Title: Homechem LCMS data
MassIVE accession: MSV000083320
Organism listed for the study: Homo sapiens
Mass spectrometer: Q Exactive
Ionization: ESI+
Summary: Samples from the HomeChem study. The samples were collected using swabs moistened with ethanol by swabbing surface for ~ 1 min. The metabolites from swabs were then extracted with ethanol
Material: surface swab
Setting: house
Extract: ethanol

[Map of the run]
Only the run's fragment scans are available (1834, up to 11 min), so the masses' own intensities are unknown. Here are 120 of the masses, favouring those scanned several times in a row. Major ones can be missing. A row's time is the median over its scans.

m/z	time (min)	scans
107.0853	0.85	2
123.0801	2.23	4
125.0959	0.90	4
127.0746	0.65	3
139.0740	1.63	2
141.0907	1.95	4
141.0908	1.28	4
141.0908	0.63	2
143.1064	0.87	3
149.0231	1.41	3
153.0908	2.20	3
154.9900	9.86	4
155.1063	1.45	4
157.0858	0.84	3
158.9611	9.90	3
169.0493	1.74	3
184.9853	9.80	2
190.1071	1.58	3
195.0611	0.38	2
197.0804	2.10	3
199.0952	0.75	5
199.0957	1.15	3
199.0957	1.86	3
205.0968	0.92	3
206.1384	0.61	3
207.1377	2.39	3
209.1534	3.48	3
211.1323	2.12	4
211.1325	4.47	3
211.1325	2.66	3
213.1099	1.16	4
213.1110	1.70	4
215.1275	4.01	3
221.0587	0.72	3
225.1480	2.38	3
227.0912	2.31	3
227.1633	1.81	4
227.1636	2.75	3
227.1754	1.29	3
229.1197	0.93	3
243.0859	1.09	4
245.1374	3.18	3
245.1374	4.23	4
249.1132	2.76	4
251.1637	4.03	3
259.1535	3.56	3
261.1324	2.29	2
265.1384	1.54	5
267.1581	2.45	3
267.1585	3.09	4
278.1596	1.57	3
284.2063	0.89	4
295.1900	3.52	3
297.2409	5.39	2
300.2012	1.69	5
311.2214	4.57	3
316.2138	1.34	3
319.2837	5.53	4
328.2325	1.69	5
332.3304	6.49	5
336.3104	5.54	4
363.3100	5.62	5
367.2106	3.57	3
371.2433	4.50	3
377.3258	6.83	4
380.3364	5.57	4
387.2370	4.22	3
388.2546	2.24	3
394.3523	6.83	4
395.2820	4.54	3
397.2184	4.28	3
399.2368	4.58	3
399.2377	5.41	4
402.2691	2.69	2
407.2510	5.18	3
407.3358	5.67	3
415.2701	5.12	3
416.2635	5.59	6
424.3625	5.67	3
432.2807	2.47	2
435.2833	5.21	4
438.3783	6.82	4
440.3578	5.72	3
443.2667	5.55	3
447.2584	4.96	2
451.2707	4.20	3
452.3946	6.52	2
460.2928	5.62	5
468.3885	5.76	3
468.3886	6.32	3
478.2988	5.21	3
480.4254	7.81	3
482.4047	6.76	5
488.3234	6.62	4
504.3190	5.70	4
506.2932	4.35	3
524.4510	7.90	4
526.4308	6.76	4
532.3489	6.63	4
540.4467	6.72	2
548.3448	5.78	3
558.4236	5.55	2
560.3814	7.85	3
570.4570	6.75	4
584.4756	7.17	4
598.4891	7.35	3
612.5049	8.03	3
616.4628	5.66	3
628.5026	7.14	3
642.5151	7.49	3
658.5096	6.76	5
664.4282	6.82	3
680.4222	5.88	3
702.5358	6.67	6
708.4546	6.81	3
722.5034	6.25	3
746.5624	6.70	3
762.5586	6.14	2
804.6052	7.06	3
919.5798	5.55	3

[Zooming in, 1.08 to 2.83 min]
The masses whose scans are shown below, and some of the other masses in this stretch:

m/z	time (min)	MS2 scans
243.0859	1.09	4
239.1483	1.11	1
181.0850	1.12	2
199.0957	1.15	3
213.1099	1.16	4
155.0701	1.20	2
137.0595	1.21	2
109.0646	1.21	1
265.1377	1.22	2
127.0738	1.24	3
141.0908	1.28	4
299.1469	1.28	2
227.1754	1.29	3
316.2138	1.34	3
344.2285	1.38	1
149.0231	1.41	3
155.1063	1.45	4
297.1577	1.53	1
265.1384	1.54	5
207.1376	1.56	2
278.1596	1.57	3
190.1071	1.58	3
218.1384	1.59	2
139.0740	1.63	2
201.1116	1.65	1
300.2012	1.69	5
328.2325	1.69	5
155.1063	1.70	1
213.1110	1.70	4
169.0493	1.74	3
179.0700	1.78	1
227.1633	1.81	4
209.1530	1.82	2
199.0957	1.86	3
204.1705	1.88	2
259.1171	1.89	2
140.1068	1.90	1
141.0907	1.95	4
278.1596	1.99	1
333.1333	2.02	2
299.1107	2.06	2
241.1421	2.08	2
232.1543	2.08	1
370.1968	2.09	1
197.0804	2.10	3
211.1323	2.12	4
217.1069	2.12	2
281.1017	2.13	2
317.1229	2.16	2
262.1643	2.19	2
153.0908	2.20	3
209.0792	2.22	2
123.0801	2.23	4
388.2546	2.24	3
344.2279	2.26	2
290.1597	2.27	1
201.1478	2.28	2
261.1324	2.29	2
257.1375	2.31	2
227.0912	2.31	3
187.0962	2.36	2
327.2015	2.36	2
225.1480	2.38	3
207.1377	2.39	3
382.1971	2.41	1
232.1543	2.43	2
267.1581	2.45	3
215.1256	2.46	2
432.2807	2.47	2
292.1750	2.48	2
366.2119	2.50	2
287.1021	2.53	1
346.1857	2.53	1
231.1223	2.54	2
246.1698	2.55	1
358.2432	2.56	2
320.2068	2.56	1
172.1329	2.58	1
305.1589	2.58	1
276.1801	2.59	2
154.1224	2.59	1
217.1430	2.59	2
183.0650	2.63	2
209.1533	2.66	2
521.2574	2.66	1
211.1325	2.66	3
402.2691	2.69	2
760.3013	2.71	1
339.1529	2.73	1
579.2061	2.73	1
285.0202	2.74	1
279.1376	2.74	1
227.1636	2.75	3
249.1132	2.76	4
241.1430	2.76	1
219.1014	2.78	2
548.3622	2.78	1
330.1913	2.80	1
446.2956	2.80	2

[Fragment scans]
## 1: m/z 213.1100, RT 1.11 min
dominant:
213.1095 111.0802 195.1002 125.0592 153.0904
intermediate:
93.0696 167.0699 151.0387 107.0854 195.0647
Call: Ion C9H18NaO4+, likely [M+Na]+ of C9H18O4; structure open. A better scan would help confirm this.
Peak assignments:
- 213.1095: precursor
- 153.0904: C9H13O2+
- 125.0592: C7H9O2+
- 111.0802: C7H11O+
- 107.0854: C8H11+
- 93.0696: C7H9+

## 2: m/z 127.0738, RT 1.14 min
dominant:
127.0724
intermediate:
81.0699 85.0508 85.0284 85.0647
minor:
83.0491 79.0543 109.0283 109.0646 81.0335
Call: By mass alone: 109.0646 C7H9O+, 85.0647 C5H9O+, 85.0284 C4H5O2+, 83.0491 C5H7O+, 81.0699 C6H9+, 81.0335 C5H5O+, 79.0543 C6H7+.

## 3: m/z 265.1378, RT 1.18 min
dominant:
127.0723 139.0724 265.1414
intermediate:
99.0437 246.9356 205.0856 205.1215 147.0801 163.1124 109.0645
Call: By mass alone: 109.0645 C7H9O+, 99.0437 C5H7O2+.

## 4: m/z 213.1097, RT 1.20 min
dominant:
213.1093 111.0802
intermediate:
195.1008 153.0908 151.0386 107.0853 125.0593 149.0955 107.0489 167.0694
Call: Ion C9H18NaO4+, likely [M+Na]+ of C9H18O4; structure open. A better scan would help confirm this.
Peak assignments:
- 213.1093: precursor
- 153.0908: C9H13O2+
- 125.0593: C7H9O2+
- 111.0802: C7H11O+
- 107.0853: C8H11+
- 107.0489: C7H7O+

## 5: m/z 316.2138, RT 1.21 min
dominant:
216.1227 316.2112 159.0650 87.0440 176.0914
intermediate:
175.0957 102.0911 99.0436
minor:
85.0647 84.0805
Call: By mass alone: 102.0911 C5H12NO+, 99.0436 C5H7O2+, 87.0440 C4H7O2+.

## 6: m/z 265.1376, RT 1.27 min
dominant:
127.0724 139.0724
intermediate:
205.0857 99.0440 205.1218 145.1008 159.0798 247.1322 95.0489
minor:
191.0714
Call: By mass alone: 145.1008 C11H13+, 99.0440 C5H7O2+, 95.0489 C6H7O+.

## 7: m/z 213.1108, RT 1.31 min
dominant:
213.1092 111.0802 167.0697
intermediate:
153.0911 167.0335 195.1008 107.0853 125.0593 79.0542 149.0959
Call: Losses from the precursor: H2O to 195.1008, C2H6O to 167.0697, CH2O2 + H2O to 149.0959. By mass alone: 153.0911 C9H13O2+, 149.0959 C10H13O+, 125.0593 C7H9O2+, 111.0802 C7H11O+, 107.0853 C8H11+, 79.0542 C6H7+.

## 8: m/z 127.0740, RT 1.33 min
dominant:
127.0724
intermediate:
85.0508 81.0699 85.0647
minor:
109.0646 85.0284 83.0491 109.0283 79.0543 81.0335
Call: Losses from the precursor: H2O to 109.0646. By mass alone: 109.0646 C7H9O+, 85.0647 C5H9O+, 85.0284 C4H5O2+, 83.0491 C5H7O+, 81.0699 C6H9+, 81.0335 C5H5O+, 79.0543 C6H7+.

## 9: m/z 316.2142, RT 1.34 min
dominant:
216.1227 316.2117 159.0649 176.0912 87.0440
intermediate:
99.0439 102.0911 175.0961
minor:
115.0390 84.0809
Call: By mass alone: 102.0911 C5H12NO+, 99.0439 C5H7O2+, 87.0440 C4H7O2+.

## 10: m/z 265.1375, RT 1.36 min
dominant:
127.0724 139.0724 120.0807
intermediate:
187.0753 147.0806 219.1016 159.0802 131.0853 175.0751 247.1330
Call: Tentative composition C7H13N12+. This spectrum alone may not be enough to confirm it.
Ranked candidates for C7H12N12 [M+H]+:
- 0.31 Nc1nc(N)nc(NCNc2nc(N)nc(N)n2)n1
- 0.69 other

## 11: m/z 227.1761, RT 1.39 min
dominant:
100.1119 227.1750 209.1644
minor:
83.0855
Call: [M+H]+ of C12H22N2O2; best candidate, uncertain: 1,8-diazacyclotetradecane-2,7-dione, O=C1CCCCC(=O)NCCCCCCN1.
Ranked candidates for C12H22N2O2 [M+H]+:
- 0.64 1,8-diazacyclotetradecane-2,7-dione, O=C1CCCCC(=O)NCCCCCCN1
- 0.36 other
Peak assignments:
- 227.1750: precursor
- 209.1644: C12H21N2O+
- 100.1119: C6H14N+
- 83.0855: C6H11+

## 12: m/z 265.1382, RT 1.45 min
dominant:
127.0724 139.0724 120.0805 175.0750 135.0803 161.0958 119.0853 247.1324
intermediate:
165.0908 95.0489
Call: By mass alone: 135.0803 C9H11O+, 120.0805 C8H10N+, 119.0853 C9H11+, 95.0489 C6H7O+. Often a marker: 120.0805 (phenylalanine immonium); isomers are possible.

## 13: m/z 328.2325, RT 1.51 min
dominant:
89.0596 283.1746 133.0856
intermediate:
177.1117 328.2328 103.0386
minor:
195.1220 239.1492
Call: [M+NH4]+ of C14H30O7; best candidate, uncertain: CCOCCOCCOCCOCCOCCOCCO.
Ranked candidates for C14H30O7 [M+NH4]+:
- 0.63 CCOCCOCCOCCOCCOCCOCCO
- 0.37 other
Peak assignments:
- 328.2328: precursor
- 283.1746: C12H27O7+
- 195.1220: C8H19O5+
- 177.1117: C8H17O4+
- 133.0856: C6H13O3+
- 103.0386: C4H7O3+
- 89.0596: C4H9O2+

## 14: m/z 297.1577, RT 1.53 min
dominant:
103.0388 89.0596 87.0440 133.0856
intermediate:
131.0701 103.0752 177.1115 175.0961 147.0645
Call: Likely magnesium adduct ion: MgC17H23NO2+.

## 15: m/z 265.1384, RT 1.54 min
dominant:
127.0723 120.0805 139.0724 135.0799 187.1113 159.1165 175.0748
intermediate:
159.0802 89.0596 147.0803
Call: By mass alone: 159.1165 C12H15+, 135.0799 C9H11O+, 120.0805 C8H10N+, 89.0596 C4H9O2+. Often a marker: 120.0805 (phenylalanine immonium), 89.0596 (polyethylene glycol unit); isomers are possible.

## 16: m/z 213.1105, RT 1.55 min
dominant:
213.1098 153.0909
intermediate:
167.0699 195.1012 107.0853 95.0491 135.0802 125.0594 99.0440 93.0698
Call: Tentative composition C9H18NaO4+. This spectrum alone may not be enough to confirm it.
Peak assignments:
- 213.1098: precursor
- 153.0909: C9H13O2+
- 135.0802: C9H11O+
- 125.0594: C7H9O2+
- 107.0853: C8H11+
- 99.0440: C5H7O2+
- 95.0491: C6H7O+
- 93.0698: C7H9+

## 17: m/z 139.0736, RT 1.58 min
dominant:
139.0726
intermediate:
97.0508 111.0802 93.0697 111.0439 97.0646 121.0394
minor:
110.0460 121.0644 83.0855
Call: By mass alone: 121.0644 C8H9O+, 111.0802 C7H11O+, 111.0439 C6H7O2+, 97.0646 C6H9O+, 97.0508 C3H5N4+, 93.0697 C7H9+, 83.0855 C6H11+.

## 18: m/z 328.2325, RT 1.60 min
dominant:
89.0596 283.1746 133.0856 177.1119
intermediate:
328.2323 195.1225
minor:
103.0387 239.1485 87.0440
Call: [M+NH4]+ of C14H30O7; best candidate, uncertain: CCOCCOCCOCCOCCOCCOCCO. Class: Organooxygen compounds.
Ranked candidates for C14H30O7 [M+NH4]+:
- 0.63 CCOCCOCCOCCOCCOCCOCCO
- 0.37 other
Peak assignments:
- 328.2323: precursor
- 283.1746: C12H27O7+
- 239.1485: C10H23O6+
- 195.1225: C8H19O5+
- 177.1119: C8H17O4+
- 133.0856: C6H13O3+
- 103.0387: C4H7O3+
- 89.0596: C4H9O2+

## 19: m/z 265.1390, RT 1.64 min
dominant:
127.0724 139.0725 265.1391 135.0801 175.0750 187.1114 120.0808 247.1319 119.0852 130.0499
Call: By mass alone: 130.0499 C5H8NO3+.

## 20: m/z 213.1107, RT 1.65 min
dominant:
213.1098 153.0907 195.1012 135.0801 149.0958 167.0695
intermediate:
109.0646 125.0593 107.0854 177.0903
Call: Losses from the precursor: H2O to 195.1012, C2H6O to 167.0695, C2H4O2 to 153.0907, CH2O2 + H2O to 149.0958. By mass alone: 149.0958 C10H13O+, 135.0801 C9H11O+, 125.0593 C7H9O2+, 109.0646 C7H9O+, 107.0854 C8H11+.

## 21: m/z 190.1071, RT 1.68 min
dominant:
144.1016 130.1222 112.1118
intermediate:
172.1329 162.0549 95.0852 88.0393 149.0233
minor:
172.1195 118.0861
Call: Ion formula C8H16NO4+; adduct and structure open. Class: Carboxylic acids and derivatives.
Peak assignments:
- 144.1016: C7H14NO2+
- 118.0861: C5H12NO2+
- 112.1118: C7H14N+
- 95.0852: C7H11+
- 88.0393: C3H6NO2+

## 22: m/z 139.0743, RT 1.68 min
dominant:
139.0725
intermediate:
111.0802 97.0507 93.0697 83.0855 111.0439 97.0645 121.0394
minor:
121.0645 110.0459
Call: Losses from the precursor: CO to 111.0802, C2H4 to 111.0439, C2H2O to 97.0645, CH2O2 to 93.0697. By mass alone: 121.0645 C8H9O+, 111.0802 C7H11O+, 111.0439 C6H7O2+, 97.0645 C6H9O+, 97.0507 C3H5N4+, 93.0697 C7H9+, 83.0855 C6H11+.

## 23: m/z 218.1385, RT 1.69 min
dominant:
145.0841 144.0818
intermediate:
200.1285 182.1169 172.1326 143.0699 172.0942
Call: Tentative composition C10H20NO4+. Some main peaks are unassigned, so the spectrum may be mixed.

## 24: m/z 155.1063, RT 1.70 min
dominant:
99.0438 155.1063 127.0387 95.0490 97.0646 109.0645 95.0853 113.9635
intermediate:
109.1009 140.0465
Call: Ion C9H15O2+, likely [M+H]+ of C9H14O2; structure open.
Peak assignments:
- 155.1063: precursor
- 109.1009: C8H13+
- 109.0645: C7H9O+
- 99.0438: C5H7O2+
- 97.0646: C6H9O+
- 95.0853: C7H11+
- 95.0490: C6H7O+

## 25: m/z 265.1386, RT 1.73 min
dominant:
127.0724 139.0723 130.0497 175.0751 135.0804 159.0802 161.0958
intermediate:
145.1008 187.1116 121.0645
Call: By mass alone: 135.0804 C9H11O+, 130.0497 C5H8NO3+.

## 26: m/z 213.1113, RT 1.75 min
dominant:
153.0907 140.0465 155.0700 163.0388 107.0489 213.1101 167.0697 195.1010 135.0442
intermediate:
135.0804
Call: Tentative composition C11H17O4+. A better scan would help confirm this.
Peak assignments:
- 213.1101: precursor
- 195.1010: C11H15O3+
- 167.0697: C9H11O3+
- 155.0700: C8H11O3+
- 153.0907: C9H13O2+
- 140.0465: C7H8O3+•
- 135.0804: C9H11O+
- 135.0442: C8H7O2+
- 107.0489: C7H7O+

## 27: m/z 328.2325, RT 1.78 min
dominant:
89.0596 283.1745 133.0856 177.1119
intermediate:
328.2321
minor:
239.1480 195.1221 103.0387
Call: [M+NH4]+ of C14H30O7; best candidate, uncertain: CCOCCOCCOCCOCCOCCOCCO. Class: Organooxygen compounds.
Ranked candidates for C14H30O7 [M+NH4]+:
- 0.63 CCOCCOCCOCCOCCOCCOCCO
- 0.37 other
Peak assignments:
- 328.2321: precursor
- 283.1745: C12H27O7+
- 239.1480: C10H23O6+
- 195.1221: C8H19O5+
- 177.1119: C8H17O4+
- 133.0856: C6H13O3+
- 103.0387: C4H7O3+
- 89.0596: C4H9O2+

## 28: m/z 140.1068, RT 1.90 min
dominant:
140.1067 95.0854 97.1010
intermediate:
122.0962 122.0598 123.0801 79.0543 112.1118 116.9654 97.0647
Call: Ion formula C8H14NO+; adduct and structure open.
Peak assignments:
- 140.1067: precursor
- 123.0801: C8H11O+
- 122.0962: C8H12N+
- 112.1118: C7H14N+
- 97.1010: C7H13+
- 97.0647: C6H9O+
- 95.0854: C7H11+
- 79.0543: C6H7+

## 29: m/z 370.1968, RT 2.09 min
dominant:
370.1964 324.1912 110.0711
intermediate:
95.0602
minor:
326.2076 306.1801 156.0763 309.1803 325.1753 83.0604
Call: Ion C17H28N3O6+, likely [M+H]+ of C17H27N3O6; structure open. Class: Carboxylic acids and derivatives.
Ranked candidates for C17H27N3O6 [M+H]+:
- 0.09 O=C(O)CCCCCCCCC(O)C(=O)NC(Cc1cnc[nH]1)C(=O)O (in silico)
- 0.05 O=C(O)CCCCCCCC(O)CC(=O)NC(Cc1cnc[nH]1)C(=O)O (in silico)
- 0.86 other
Peak assignments:
- 370.1964: precursor
- 326.2076: C16H28N3O4+
- 324.1912: C16H26N3O4+
- 309.1803: C16H25N2O4+
- 306.1801: C16H24N3O3+
- 156.0763: C6H10N3O2+
- 110.0711: C5H8N3+
- 95.0602: C5H7N2+

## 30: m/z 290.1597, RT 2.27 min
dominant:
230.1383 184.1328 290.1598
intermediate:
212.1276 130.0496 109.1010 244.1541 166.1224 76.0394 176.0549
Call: Ion C13H24NO6+, likely [M+H]+ of C13H23NO6; structure open. Class: Carboxylic acids and derivatives.
Peak assignments:
- 290.1598: precursor
- 244.1541: C12H22NO4+
- 230.1383: C11H20NO4+
- 212.1276: C11H18NO3+
- 184.1328: C10H18NO2+
- 176.0549: C6H10NO5+
- 166.1224: C10H16NO+
- 130.0496: C5H8NO3+
- 109.1010: C8H13+
- 76.0394: C2H6NO2+

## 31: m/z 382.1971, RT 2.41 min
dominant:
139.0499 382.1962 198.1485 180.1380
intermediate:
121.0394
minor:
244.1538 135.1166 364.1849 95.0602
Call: Candidate ion formulas, none certain: C18H28N3O6+, score 0.89. Top candidate: [M+H]+ of C18H27N3O6. If C18H28N3O6+: assigned ions: 244.1538 C12H22NO4+, 198.1485 C11H20NO2+, 180.1380 C11H18NO+, 139.0499 C6H7N2O2+, 135.1166 C10H15+, 121.0394 C6H5N2O+.

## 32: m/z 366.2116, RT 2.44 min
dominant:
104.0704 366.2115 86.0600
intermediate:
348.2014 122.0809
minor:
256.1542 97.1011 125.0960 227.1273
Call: Ion formula C16H32NO8+; adduct and structure open.
Peak assignments:
- 366.2115: precursor
- 348.2014: C16H30NO7+
- 256.1542: C13H22NO4+
- 122.0809: C4H12NO3+
- 104.0704: C4H10NO2+
- 86.0600: C4H8NO+

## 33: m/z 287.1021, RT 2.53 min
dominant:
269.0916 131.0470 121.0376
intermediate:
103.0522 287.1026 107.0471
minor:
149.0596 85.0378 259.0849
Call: Ion C15H15N2O4+, likely [M+H]+ of C15H14N2O4; structure open.
Peak assignments:
- 287.1026: precursor
- 269.0916: C15H13N2O3+
- 149.0596: C9H9O2+

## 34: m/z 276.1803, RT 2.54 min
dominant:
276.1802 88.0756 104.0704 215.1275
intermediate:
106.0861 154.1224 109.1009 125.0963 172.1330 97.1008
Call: Tentative composition C13H26NO5+.
Peak assignments:
- 276.1802: precursor
- 215.1275: C11H19O4+
- 172.1330: C9H18NO2+
- 154.1224: C9H16NO+
- 125.0963: C8H13O+
- 109.1009: C8H13+
- 106.0861: C4H12NO2+
- 104.0704: C4H10NO2+
- 97.1008: C7H13+
- 88.0756: C4H10NO+

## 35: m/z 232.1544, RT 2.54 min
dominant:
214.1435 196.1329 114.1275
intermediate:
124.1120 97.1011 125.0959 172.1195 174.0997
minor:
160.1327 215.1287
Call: Ion formula C11H22NO4+; adduct and structure open.
Peak assignments:
- 214.1435: C11H20NO3+
- 196.1329: C11H18NO2+
- 160.1327: C8H18NO2+
- 125.0959: C8H13O+
- 124.1120: C8H14N+
- 114.1275: C7H16N+
- 97.1011: C7H13+

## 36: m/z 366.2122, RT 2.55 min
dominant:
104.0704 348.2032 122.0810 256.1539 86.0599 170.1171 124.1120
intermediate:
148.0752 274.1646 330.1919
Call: Ion C16H32NO8+, likely [M+H]+ of C16H31NO8; structure open.
Peak assignments:
- 330.1919: C16H28NO6+
- 274.1646: C13H24NO5+
- 256.1539: C13H22NO4+
- 170.1171: C9H16NO2+
- 148.0752: C9H10NO+
- 124.1120: C8H14N+
- 122.0810: C4H12NO3+
- 104.0704: C4H10NO2+
- 86.0599: C4H8NO+

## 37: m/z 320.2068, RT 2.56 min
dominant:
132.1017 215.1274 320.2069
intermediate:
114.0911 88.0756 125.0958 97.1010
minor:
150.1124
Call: Ion C15H30NO6+, likely [M+H]+ of C15H29NO6; structure open.
Ranked candidates for C15H29NO6 [M+H]+:
- 0.13 O=C(O)CCCCCCCC(=O)OCCN(CCO)CCO (in silico)
- 0.87 other
Peak assignments:
- 320.2069: precursor
- 215.1274: C11H19O4+
- 132.1017: C6H14NO2+
- 125.0958: C8H13O+
- 114.0911: C6H12NO+
- 97.1010: C7H13+
- 88.0756: C4H10NO+

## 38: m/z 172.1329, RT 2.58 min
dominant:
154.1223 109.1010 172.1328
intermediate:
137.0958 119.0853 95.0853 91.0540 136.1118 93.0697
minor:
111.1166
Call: Level 2: gabapentin | C9H17NO2 | [M+H]+ | NCC1(CC(=O)O)CCCCC1.
Peak assignments:
- 172.1328: precursor
- 154.1223: C9H16NO+
- 137.0958: C9H13O+
- 136.1118: C9H14N+
- 119.0853: C9H11+
- 109.1010: C8H13+
- 95.0853: C7H11+
- 93.0697: C7H9+
- 91.0540: C7H7+

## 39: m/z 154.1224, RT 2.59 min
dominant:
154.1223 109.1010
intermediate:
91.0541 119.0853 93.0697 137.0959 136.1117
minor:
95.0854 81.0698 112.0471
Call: Appears at about the same time as scan 38, and the two masses fit one molecule, C9H17NO2, as [M+H]+ there and [M+H-H2O]+ here. So this ion is probably C9H16NO+.
Peak assignments:
- 154.1223: precursor
- 137.0959: C9H13O+
- 136.1117: C9H14N+
- 119.0853: C9H11+
- 109.1010: C8H13+
- 95.0854: C7H11+
- 93.0697: C7H9+
- 91.0541: C7H7+
- 81.0698: C6H9+

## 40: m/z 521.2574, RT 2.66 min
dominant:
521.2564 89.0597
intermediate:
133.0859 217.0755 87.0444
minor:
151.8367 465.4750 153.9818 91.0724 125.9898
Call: Ion C22H42NaO12+, likely [M+Na]+ of C22H42O12; structure open. Another ion of the same compound would help confirm this.
Peak assignments:
- 521.2564: precursor
- 133.0859: C6H13O3+
- 89.0597: C4H9O2+
- 87.0444: C4H7O2+

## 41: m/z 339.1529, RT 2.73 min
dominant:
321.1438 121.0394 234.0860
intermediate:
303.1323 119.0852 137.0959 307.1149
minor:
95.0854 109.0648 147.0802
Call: Tentative composition C16H23N2O6+.
Peak assignments:
- 321.1438: C16H21N2O5+
- 303.1323: C16H19N2O4+
- 137.0959: C9H13O+
- 121.0394: C6H5N2O+
- 119.0852: C9H11+
- 109.0648: C7H9O+
- 95.0854: C7H11+

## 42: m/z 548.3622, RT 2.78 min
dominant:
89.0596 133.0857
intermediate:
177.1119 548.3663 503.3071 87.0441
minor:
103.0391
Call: Ion C24H54NO12+, likely [M+NH4]+ of C24H50O12; structure open. Class: Organooxygen compounds.
Ranked candidates for C24H50O12 [M+NH4]+:
- 0.13 CCOCCOCCOCCOCCOCCOCCOCCOCCOCCOCCOCCO (in silico)
- 0.87 other
Peak assignments:
- 548.3663: precursor
- 503.3071: C22H47O12+
- 177.1119: C8H17O4+
- 133.0857: C6H13O3+
- 103.0391: C4H7O3+
- 89.0596: C4H9O2+
- 87.0441: C4H7O2+

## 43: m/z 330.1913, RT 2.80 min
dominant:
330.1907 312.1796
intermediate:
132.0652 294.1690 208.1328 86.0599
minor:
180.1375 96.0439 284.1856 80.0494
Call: Ion C16H28NO6+, likely [M+H]+ of C16H27NO6; structure open.
Peak assignments:
- 330.1907: precursor
- 312.1796: C16H26NO5+
- 294.1690: C16H24NO4+
- 284.1856: C15H26NO4+
- 208.1328: C12H18NO2+
- 180.1375: C11H18NO+
- 132.0652: C5H10NO3+
- 96.0439: C5H6NO+
- 86.0599: C4H8NO+
- 80.0494: C5H6N+

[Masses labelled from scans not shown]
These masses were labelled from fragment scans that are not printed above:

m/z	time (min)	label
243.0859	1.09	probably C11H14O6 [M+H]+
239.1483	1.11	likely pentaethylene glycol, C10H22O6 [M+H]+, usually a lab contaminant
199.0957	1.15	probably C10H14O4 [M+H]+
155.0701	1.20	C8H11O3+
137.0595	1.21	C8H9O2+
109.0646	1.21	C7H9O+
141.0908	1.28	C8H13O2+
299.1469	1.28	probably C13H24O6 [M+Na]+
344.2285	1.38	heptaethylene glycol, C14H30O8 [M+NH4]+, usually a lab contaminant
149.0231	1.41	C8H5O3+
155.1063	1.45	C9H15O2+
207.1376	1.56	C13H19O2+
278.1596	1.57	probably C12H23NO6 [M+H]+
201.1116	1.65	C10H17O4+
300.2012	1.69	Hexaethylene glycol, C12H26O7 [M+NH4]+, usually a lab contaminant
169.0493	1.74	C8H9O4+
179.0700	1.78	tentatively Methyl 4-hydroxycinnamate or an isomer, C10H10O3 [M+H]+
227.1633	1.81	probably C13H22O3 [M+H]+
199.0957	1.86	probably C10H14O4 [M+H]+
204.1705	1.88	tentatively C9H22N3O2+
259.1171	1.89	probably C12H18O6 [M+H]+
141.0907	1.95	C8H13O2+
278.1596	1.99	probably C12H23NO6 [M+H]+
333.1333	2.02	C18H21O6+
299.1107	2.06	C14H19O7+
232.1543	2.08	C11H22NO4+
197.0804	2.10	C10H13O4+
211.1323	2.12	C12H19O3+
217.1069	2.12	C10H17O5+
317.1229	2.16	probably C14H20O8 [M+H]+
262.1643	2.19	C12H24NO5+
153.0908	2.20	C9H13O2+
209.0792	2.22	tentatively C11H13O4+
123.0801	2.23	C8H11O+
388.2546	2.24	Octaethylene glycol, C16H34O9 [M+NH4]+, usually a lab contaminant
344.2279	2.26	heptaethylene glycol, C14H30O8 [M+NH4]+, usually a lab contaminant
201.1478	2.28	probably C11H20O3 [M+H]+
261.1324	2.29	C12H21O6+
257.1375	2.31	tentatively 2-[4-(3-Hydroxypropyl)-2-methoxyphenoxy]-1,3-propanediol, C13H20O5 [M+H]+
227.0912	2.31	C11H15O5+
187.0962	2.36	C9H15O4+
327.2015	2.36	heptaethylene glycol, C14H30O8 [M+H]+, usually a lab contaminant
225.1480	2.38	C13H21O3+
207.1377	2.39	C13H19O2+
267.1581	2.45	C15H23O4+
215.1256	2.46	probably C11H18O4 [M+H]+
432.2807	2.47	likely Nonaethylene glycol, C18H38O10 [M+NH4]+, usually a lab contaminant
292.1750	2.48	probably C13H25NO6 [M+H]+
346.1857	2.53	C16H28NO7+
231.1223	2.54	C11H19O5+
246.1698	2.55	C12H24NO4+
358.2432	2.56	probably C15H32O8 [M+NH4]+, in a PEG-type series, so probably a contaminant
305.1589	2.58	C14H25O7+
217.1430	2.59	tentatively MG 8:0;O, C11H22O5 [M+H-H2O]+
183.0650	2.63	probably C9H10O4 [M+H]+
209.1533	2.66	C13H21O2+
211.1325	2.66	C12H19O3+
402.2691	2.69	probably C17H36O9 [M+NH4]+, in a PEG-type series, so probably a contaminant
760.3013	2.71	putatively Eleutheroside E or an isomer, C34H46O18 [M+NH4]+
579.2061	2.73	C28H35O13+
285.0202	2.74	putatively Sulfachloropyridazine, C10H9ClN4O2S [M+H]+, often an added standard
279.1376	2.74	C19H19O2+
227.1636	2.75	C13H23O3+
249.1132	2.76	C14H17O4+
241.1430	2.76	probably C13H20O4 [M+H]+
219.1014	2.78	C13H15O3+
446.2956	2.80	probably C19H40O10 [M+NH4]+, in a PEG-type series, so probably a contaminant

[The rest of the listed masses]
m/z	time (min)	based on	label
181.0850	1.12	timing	probably [M+H-H2O]+ of the molecule that gives 199.0957 (C10H14O4)
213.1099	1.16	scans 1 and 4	probably C9H18O4 [M+Na]+
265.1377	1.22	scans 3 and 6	unknown
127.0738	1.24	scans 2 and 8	unknown
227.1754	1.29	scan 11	tentatively 1,8-diazacyclotetradecane-2,7-dione, C12H22N2O2 [M+H]+, usually a lab contaminant
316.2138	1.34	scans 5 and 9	unknown
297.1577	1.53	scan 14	probably a magnesium adduct ion
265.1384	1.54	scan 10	tentatively C7H13N12+
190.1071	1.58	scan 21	C8H16NO4+
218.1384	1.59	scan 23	tentatively C10H20NO4+ (the spectrum may be mixed)
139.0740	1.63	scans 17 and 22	unknown
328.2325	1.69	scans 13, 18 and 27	tentatively CCOCCOCCOCCOCCOCCOCCO, C14H30O7 [M+NH4]+, usually a lab contaminant
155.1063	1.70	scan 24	probably C9H14O2 [M+H]+
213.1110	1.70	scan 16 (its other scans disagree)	tentatively C9H18NaO4+
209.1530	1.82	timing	probably [M+H-H2O]+ of the molecule that gives 227.1633 (C13H22O3)
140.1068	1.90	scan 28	C8H14NO+
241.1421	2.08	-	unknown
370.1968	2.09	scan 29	probably C17H27N3O6 [M+H]+
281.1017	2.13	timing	probably [M+H-2H2O]+ of the molecule that gives 317.1229 (C14H20O8)
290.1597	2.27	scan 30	probably C13H23NO6 [M+H]+
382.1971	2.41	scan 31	unknown
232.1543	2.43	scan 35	C11H22NO4+
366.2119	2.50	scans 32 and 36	probably C16H31NO8 [M+H]+
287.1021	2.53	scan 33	probably C15H14N2O4 [M+H]+
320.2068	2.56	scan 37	probably C15H29NO6 [M+H]+
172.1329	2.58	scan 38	putatively gabapentin, C9H17NO2 [M+H]+
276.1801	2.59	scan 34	tentatively C13H26NO5+
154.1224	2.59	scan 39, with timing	probably [M+H-H2O]+ of the molecule that gives 172.1329 (putatively gabapentin)
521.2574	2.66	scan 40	probably C22H42O12 [M+Na]+
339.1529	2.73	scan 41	tentatively C16H23N2O6+
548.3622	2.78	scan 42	probably C24H50O12 [M+NH4]+, in a PEG-type series, so probably a contaminant
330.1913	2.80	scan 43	probably C16H27NO6 [M+H]+

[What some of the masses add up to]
- At 1.15 min, 2 masses probably come from one molecule, C10H14O4: 199.0957 [M+H]+ and 181.0850 [M+H-H2O]+.
- At 1.81 min, 2 masses probably come from one molecule, C13H22O3: 227.1633 [M+H]+ and 209.1530 [M+H-H2O]+.
- At 2.16 min, 2 masses probably come from one molecule, C14H20O8: 317.1229 [M+H]+ and 281.1017 [M+H-2H2O]+.
- At 2.58 min, 2 masses probably come from one molecule, putatively gabapentin (C9H17NO2): 172.1329 [M+H]+ and 154.1224 [M+H-H2O]+.